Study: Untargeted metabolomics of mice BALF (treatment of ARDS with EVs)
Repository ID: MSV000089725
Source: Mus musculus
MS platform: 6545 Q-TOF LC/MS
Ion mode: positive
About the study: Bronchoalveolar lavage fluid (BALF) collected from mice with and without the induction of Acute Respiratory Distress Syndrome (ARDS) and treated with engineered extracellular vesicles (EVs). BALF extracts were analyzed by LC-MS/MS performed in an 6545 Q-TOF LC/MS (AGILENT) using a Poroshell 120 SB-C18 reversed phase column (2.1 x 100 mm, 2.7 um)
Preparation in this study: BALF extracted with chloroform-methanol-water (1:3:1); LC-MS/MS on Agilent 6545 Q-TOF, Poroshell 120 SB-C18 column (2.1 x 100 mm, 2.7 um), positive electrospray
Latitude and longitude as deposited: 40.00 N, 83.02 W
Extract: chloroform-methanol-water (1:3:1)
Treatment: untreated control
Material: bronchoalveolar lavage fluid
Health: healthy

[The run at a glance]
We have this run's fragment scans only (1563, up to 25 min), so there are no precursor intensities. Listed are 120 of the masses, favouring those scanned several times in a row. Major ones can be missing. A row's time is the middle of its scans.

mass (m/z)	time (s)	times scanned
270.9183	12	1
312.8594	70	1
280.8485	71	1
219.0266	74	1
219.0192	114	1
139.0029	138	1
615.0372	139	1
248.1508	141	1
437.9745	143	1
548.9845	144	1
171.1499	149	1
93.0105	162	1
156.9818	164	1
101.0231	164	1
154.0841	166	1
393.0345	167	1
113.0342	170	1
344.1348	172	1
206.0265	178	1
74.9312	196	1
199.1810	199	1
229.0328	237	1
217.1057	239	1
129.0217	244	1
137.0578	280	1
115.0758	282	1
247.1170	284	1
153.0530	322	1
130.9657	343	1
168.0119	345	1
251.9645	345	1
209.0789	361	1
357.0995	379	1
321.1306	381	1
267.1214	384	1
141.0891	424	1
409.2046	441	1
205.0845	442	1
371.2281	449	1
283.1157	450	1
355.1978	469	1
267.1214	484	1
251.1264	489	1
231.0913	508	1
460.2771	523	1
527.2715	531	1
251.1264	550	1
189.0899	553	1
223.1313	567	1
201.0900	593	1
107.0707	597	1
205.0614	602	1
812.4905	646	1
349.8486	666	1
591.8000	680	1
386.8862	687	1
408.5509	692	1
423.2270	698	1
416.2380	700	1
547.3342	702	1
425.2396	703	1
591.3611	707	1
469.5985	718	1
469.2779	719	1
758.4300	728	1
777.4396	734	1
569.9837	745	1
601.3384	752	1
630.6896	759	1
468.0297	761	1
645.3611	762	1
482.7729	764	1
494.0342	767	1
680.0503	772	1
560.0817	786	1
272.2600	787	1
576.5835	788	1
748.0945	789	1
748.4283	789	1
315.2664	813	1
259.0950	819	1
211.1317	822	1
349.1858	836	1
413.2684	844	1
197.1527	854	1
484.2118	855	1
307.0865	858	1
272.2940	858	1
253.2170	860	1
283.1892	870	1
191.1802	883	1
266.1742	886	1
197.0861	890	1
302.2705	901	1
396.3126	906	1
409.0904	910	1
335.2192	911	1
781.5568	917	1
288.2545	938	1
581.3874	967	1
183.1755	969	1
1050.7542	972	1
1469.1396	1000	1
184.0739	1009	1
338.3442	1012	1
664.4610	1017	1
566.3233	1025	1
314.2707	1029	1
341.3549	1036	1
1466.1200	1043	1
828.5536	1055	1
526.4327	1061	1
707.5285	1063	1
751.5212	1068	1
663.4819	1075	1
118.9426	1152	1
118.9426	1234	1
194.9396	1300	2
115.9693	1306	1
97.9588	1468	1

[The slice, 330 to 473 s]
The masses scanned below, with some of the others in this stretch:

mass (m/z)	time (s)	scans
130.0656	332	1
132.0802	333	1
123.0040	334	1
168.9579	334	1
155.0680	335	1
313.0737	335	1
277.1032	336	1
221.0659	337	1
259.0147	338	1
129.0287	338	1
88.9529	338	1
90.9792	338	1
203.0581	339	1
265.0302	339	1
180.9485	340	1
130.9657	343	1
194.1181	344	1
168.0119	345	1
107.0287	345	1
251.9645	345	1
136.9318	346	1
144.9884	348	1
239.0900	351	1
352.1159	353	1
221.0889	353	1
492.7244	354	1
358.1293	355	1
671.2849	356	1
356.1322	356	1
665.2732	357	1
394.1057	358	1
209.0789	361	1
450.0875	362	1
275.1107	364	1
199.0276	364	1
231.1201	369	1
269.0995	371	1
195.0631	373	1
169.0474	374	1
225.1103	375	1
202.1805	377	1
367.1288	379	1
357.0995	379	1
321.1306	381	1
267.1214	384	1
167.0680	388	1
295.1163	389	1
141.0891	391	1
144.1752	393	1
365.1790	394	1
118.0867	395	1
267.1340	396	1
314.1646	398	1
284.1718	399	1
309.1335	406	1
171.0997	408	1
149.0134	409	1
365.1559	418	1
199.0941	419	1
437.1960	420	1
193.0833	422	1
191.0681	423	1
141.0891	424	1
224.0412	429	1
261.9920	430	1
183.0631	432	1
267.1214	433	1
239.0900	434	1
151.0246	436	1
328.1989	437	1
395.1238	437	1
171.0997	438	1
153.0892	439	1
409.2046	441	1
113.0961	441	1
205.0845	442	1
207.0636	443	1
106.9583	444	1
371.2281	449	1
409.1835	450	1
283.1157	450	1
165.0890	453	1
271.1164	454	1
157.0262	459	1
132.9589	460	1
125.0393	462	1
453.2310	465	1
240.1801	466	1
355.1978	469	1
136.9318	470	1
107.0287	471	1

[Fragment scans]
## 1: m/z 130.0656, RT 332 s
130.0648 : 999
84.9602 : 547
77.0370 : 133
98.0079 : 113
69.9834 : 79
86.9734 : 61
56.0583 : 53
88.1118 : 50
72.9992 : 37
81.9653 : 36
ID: Ion formula C9H8N+; adduct and structure open. This scan alone may not settle the call.

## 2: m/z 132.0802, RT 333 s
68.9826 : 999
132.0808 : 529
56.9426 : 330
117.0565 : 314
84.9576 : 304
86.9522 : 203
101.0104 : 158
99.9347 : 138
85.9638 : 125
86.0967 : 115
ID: Ion formula C9H10N+; adduct and structure open. Some main peaks are unassigned, so the spectrum may be mixed.

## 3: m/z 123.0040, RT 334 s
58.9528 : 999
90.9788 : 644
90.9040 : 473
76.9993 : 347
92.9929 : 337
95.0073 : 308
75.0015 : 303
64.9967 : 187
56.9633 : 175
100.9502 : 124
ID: Mass differences fit CH2O to 92.9929, CH2O2 to 76.9993, CH4S to 75.0015.

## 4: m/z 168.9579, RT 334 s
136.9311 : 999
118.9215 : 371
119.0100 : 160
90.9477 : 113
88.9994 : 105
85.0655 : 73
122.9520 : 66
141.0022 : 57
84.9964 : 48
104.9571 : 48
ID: Likely inorganic or metal-containing ion. Estimated probability 0.80.

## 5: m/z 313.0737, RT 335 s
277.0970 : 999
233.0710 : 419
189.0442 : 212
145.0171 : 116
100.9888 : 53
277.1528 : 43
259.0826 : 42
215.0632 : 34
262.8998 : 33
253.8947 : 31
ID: Mass differences fit HCl to 277.0970. Ranked ion formulas (unconfirmed): C17H14ClN2O2+, score 0.10.

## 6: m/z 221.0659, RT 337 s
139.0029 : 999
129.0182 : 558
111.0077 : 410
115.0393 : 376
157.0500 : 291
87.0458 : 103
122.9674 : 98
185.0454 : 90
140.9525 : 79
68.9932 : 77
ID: C8H13O7+; most likely C8H12O7 as [M+H]+. No structure assigned. Estimated probability 0.94.
Peak assignments:
- 111.0077 C5H3O3+
- 115.0393 C5H7O3+
- 129.0182 C5H5O4+ (C3H8O3 lost)
- 157.0500 C7H9O4+ (CH2O2 + H2O lost)
- 185.0454 C8H9O5+ (2 H2O lost)
Possible structures for C8H12O7 [M+H]+ (probability):
- 2-(2-ethoxy-2-oxoethyl)-2-hydroxybutanedioic acid, CCOC(=O)CC(O)(CC(=O)O)C(=O)O (45%)
- Citronensauredimethylester, COC(=O)CC(O)(CC(=O)OC)C(=O)O (3%)
- 2-acetyloxy-4-ethoxy-2-hydroxy-4-oxobutanoic acid, CCOC(=O)CC(O)(OC(C)=O)C(=O)O (3%)
- other (49%)

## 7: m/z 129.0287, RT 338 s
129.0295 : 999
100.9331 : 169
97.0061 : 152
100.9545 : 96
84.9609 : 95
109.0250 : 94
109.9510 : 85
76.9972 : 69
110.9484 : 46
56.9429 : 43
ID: Likely inorganic or metal-containing ion. Estimated probability 0.80.

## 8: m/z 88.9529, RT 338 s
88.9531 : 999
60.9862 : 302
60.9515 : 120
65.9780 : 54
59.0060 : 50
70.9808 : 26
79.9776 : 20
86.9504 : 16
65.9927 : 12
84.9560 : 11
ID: Likely inorganic or metal-containing ion. Estimated probability 0.80.

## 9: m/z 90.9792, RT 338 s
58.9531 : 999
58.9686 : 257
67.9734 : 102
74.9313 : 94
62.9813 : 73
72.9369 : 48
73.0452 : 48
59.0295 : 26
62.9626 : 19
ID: Likely inorganic or metal-containing ion. Estimated probability 0.80.

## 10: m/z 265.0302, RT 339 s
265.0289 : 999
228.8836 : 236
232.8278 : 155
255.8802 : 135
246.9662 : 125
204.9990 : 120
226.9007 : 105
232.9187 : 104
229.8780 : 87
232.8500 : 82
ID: Elutes with scan 6, and together they fit one molecule, C8H12O7, as [M+H]+ there and [M+2Na-H]+ here. Going by this scan only: Likely inorganic or metal-containing ion. Estimated probability 0.65.

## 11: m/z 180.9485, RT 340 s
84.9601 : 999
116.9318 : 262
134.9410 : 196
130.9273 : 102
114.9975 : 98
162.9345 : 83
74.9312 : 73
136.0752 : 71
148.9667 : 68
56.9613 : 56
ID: Likely inorganic or metal-containing ion. Estimated probability 0.80.

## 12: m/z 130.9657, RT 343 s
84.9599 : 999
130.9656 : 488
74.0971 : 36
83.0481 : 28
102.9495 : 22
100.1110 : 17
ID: Likely inorganic or metal-containing ion. Estimated probability 0.65.

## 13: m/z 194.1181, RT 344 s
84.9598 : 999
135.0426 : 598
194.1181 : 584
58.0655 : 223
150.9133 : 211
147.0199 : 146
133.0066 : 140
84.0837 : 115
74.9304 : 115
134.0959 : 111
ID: C11H16NO2+; most likely C11H15NO2 as [M+H]+. No structure assigned. Some main peaks are unassigned, so the spectrum may be mixed.

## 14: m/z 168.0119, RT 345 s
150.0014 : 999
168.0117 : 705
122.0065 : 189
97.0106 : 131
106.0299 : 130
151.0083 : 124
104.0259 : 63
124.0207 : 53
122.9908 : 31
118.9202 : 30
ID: C7H6NO2S+; most likely C7H5NO2S as [M+H]+. No structure assigned. Estimated probability 0.86.
Peak assignments:
- 97.0106 C5H5S+ (C2HNO2 lost)
- 122.0065 C6H4NS+ (CH2O2 lost)
- 150.0014 C7H4NOS+ (H2O lost)
- 151.0083 C7H5NOS+•
- 168.0117 C7H6NO2S+ precursor

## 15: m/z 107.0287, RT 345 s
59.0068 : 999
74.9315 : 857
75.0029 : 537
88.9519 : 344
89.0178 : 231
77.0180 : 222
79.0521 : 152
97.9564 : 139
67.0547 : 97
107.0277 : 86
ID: Mass differences fit H2O to 89.0178, CH2O to 77.0180, CH4O to 75.0029.

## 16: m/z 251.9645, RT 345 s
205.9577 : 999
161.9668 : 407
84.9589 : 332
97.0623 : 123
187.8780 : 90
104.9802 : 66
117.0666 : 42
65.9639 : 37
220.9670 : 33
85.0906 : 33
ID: Likely inorganic or metal-containing ion. Estimated probability 0.80.

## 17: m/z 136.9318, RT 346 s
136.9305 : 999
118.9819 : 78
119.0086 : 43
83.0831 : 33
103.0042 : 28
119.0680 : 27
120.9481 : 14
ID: Likely inorganic or metal-containing ion. This scan alone may not settle the call. Estimated probability 0.78.

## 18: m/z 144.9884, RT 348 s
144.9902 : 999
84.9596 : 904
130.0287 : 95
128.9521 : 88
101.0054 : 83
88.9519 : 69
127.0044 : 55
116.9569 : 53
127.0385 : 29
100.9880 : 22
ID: Likely inorganic or metal-containing ion. Estimated probability 0.80.

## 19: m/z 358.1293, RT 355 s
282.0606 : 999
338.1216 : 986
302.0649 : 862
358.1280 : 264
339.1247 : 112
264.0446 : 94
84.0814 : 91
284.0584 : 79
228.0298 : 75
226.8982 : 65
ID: Mass differences fit HF to 338.1216, C4H8 to 302.0649.

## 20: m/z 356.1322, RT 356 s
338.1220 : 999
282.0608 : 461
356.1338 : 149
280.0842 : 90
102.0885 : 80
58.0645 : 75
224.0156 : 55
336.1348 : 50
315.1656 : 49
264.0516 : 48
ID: Mass differences fit H2O to 338.1220.

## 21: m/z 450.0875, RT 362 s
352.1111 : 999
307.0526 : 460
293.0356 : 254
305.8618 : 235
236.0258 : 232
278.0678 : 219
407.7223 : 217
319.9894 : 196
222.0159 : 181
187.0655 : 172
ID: Mass differences fit H3PO4 to 352.1111.

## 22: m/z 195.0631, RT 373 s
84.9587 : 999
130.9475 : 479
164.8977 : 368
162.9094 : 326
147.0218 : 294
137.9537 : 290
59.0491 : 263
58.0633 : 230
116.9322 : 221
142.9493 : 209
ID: No annotation.

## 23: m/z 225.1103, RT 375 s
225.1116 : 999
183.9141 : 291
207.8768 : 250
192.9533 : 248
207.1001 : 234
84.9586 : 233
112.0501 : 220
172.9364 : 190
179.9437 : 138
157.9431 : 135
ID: Mass differences fit H2O to 207.1001.

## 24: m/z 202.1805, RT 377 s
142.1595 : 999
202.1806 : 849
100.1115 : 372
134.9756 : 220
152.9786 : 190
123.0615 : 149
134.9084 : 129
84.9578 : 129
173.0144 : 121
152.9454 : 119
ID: Ion formula C11H24NO2+; adduct and structure open. Estimated probability 0.98. Likely class: Carboxylic acids and derivatives.
Peak assignments:
- 100.1115 C6H14N+
- 142.1595 C9H20N+ (C2H4O2 lost)
- 202.1806 C11H24NO2+ precursor

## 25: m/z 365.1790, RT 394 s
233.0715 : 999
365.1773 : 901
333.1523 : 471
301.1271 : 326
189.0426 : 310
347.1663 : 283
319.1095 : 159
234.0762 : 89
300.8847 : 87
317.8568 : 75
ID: Mass differences fit CH4O to 333.1523.

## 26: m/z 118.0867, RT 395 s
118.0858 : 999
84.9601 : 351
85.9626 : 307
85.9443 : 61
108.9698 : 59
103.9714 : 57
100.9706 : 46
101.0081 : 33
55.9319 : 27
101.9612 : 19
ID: Likely inorganic or metal-containing ion. Estimated probability 0.80.

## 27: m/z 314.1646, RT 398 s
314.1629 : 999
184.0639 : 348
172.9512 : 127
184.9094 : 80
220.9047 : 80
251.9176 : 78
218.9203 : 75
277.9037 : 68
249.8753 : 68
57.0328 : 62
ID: Tentative composition C12H28NO6S+.

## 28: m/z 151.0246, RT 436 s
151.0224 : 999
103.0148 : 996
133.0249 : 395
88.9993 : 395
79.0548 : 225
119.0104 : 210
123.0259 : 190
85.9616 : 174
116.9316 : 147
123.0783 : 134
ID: No annotation.

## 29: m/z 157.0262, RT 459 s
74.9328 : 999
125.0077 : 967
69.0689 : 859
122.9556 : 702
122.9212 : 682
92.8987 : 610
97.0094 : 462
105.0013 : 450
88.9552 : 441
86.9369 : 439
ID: Likely inorganic or metal-containing ion. Estimated probability 0.65.

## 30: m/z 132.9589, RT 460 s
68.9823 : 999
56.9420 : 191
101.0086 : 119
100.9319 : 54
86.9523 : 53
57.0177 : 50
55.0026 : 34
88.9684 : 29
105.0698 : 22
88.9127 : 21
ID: Likely inorganic or metal-containing ion. Estimated probability 0.80.

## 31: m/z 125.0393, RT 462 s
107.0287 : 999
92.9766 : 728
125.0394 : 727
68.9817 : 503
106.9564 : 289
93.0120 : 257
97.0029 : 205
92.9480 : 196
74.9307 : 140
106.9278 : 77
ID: Reads as aluminium adduct ion (AlC2H10O4+). Estimated probability 0.79.

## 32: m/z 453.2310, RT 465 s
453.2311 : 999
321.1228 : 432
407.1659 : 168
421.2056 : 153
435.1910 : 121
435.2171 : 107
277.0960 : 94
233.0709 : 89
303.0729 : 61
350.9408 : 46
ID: C25H30FN4O3+; most likely C25H29FN4O3 as [M+H]+. No structure assigned. Estimated probability 0.72.
Peak assignments:
- 233.0709 C15H9N2O+
- 321.1228 C19H17N2O3+
- 407.1659 C23H22FN3O3+•
- 421.2056 C24H26FN4O2+ (CH4O lost)
- 453.2311 C25H30FN4O3+ precursor
Possible structures for C25H29FN4O3 [M+H]+ (probability):
- COC(O)c1cnc(N)c(NC(=O)C(C)C2CCC(c3ccnc4ccc(F)cc34)CC2)c1 (10%)
- other (90%)

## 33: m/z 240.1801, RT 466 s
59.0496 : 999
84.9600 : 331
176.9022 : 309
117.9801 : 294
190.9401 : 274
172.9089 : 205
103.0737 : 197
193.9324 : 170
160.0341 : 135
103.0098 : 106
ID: Ion formula C10H26NO5+; adduct and structure open. This scan alone may not settle the call. Some main peaks are unassigned, so the spectrum may be mixed.

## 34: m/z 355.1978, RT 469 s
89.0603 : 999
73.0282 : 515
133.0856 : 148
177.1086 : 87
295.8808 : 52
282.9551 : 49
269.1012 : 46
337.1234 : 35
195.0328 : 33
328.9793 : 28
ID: Tentative composition C15H31O9+. This ion alone may not settle the call. Estimated probability 0.90.
Peak assignments:
- 73.0282 C3H5O2+
- 89.0603 C4H9O2+
- 133.0856 C6H13O3+

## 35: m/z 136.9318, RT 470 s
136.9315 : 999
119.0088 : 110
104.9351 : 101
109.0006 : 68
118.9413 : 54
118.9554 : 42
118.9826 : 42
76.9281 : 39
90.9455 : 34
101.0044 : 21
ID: Likely inorganic or metal-containing ion. Estimated probability 0.65.

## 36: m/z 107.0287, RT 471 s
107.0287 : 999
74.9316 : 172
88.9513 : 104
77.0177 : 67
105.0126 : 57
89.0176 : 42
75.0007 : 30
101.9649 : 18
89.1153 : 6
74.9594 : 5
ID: Mass differences fit H2O to 89.0176, CH2O to 77.0177.

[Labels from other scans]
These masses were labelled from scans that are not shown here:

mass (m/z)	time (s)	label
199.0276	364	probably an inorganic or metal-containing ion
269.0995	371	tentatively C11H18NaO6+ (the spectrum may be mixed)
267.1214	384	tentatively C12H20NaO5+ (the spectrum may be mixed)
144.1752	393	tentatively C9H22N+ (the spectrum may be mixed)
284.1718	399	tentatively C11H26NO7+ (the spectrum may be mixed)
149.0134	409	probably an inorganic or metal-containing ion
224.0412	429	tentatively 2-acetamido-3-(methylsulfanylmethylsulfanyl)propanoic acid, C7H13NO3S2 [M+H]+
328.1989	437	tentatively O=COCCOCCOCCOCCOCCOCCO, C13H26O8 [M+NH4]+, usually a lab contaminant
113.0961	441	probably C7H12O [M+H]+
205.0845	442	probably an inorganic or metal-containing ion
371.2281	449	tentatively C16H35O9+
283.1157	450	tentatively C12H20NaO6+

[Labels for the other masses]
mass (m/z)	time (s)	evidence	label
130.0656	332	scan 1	probably C9H8N+
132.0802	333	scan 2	probably C9H10N+ (the spectrum may be mixed)
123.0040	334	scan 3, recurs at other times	no label (perhaps background, or a peak's tail)
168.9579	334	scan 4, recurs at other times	probably an inorganic or metal-containing ion (perhaps background, or a peak's tail)
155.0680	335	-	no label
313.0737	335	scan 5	no label
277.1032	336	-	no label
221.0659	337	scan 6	probably C8H12O7 [M+H]+
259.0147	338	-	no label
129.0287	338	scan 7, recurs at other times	probably an inorganic or metal-containing ion (perhaps background, or a peak's tail)
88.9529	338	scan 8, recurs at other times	probably an inorganic or metal-containing ion (perhaps background, or a peak's tail)
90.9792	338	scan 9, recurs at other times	probably an inorganic or metal-containing ion (perhaps background, or a peak's tail)
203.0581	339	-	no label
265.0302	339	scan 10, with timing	probably [M+2Na-H]+ of the molecule that gives 221.0659 (C8H12O7)
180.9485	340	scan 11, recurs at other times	probably an inorganic or metal-containing ion (perhaps background, or a peak's tail)
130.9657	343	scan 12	probably an inorganic or metal-containing ion
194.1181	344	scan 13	probably C11H15NO2 [M+H]+ (the spectrum may be mixed)
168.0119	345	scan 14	probably C7H5NO2S [M+H]+
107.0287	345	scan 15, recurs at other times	no label (perhaps background, or a peak's tail)
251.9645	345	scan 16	probably an inorganic or metal-containing ion
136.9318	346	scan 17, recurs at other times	probably an inorganic or metal-containing ion (perhaps background, or a peak's tail)
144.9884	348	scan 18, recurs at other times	probably an inorganic or metal-containing ion (perhaps background, or a peak's tail)
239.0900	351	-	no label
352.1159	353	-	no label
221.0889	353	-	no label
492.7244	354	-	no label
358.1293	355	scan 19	no label
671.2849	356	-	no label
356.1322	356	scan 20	no label
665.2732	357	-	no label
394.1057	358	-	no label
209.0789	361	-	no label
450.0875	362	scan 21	no label
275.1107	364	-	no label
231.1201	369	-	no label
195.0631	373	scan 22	no label
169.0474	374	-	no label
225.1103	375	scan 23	no label
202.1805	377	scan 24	C11H24NO2+
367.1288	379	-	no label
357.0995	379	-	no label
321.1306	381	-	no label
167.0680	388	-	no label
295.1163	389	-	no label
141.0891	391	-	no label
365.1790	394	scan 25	no label
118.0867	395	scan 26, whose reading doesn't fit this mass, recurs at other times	no label (perhaps background, or a peak's tail)
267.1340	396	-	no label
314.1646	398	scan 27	tentatively C12H28NO6S+
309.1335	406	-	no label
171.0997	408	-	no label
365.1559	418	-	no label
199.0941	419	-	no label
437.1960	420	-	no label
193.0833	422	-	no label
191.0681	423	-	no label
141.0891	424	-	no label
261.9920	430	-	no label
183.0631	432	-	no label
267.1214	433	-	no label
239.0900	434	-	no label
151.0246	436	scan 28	no label
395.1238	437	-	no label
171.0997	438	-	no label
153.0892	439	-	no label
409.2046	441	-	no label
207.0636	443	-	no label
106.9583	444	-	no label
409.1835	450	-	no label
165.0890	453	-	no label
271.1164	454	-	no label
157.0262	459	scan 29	probably an inorganic or metal-containing ion
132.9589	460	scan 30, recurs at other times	probably an inorganic or metal-containing ion (perhaps background, or a peak's tail)
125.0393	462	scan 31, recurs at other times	probably an aluminium adduct ion (perhaps background, or a peak's tail)
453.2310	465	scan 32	probably C25H29FN4O3 [M+H]+
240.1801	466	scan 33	probably C10H26NO5+ (the spectrum may be mixed)
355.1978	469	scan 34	tentatively C15H31O9+, in a PEG-type series, so probably a contaminant
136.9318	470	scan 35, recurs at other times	probably an inorganic or metal-containing ion (perhaps background, or a peak's tail)
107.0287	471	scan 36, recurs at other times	no label (perhaps background, or a peak's tail)

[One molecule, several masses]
- At 337 s, 2 masses probably come from one molecule, C8H12O7: 221.0659 [M+H]+ and 265.0302 [M+2Na-H]+.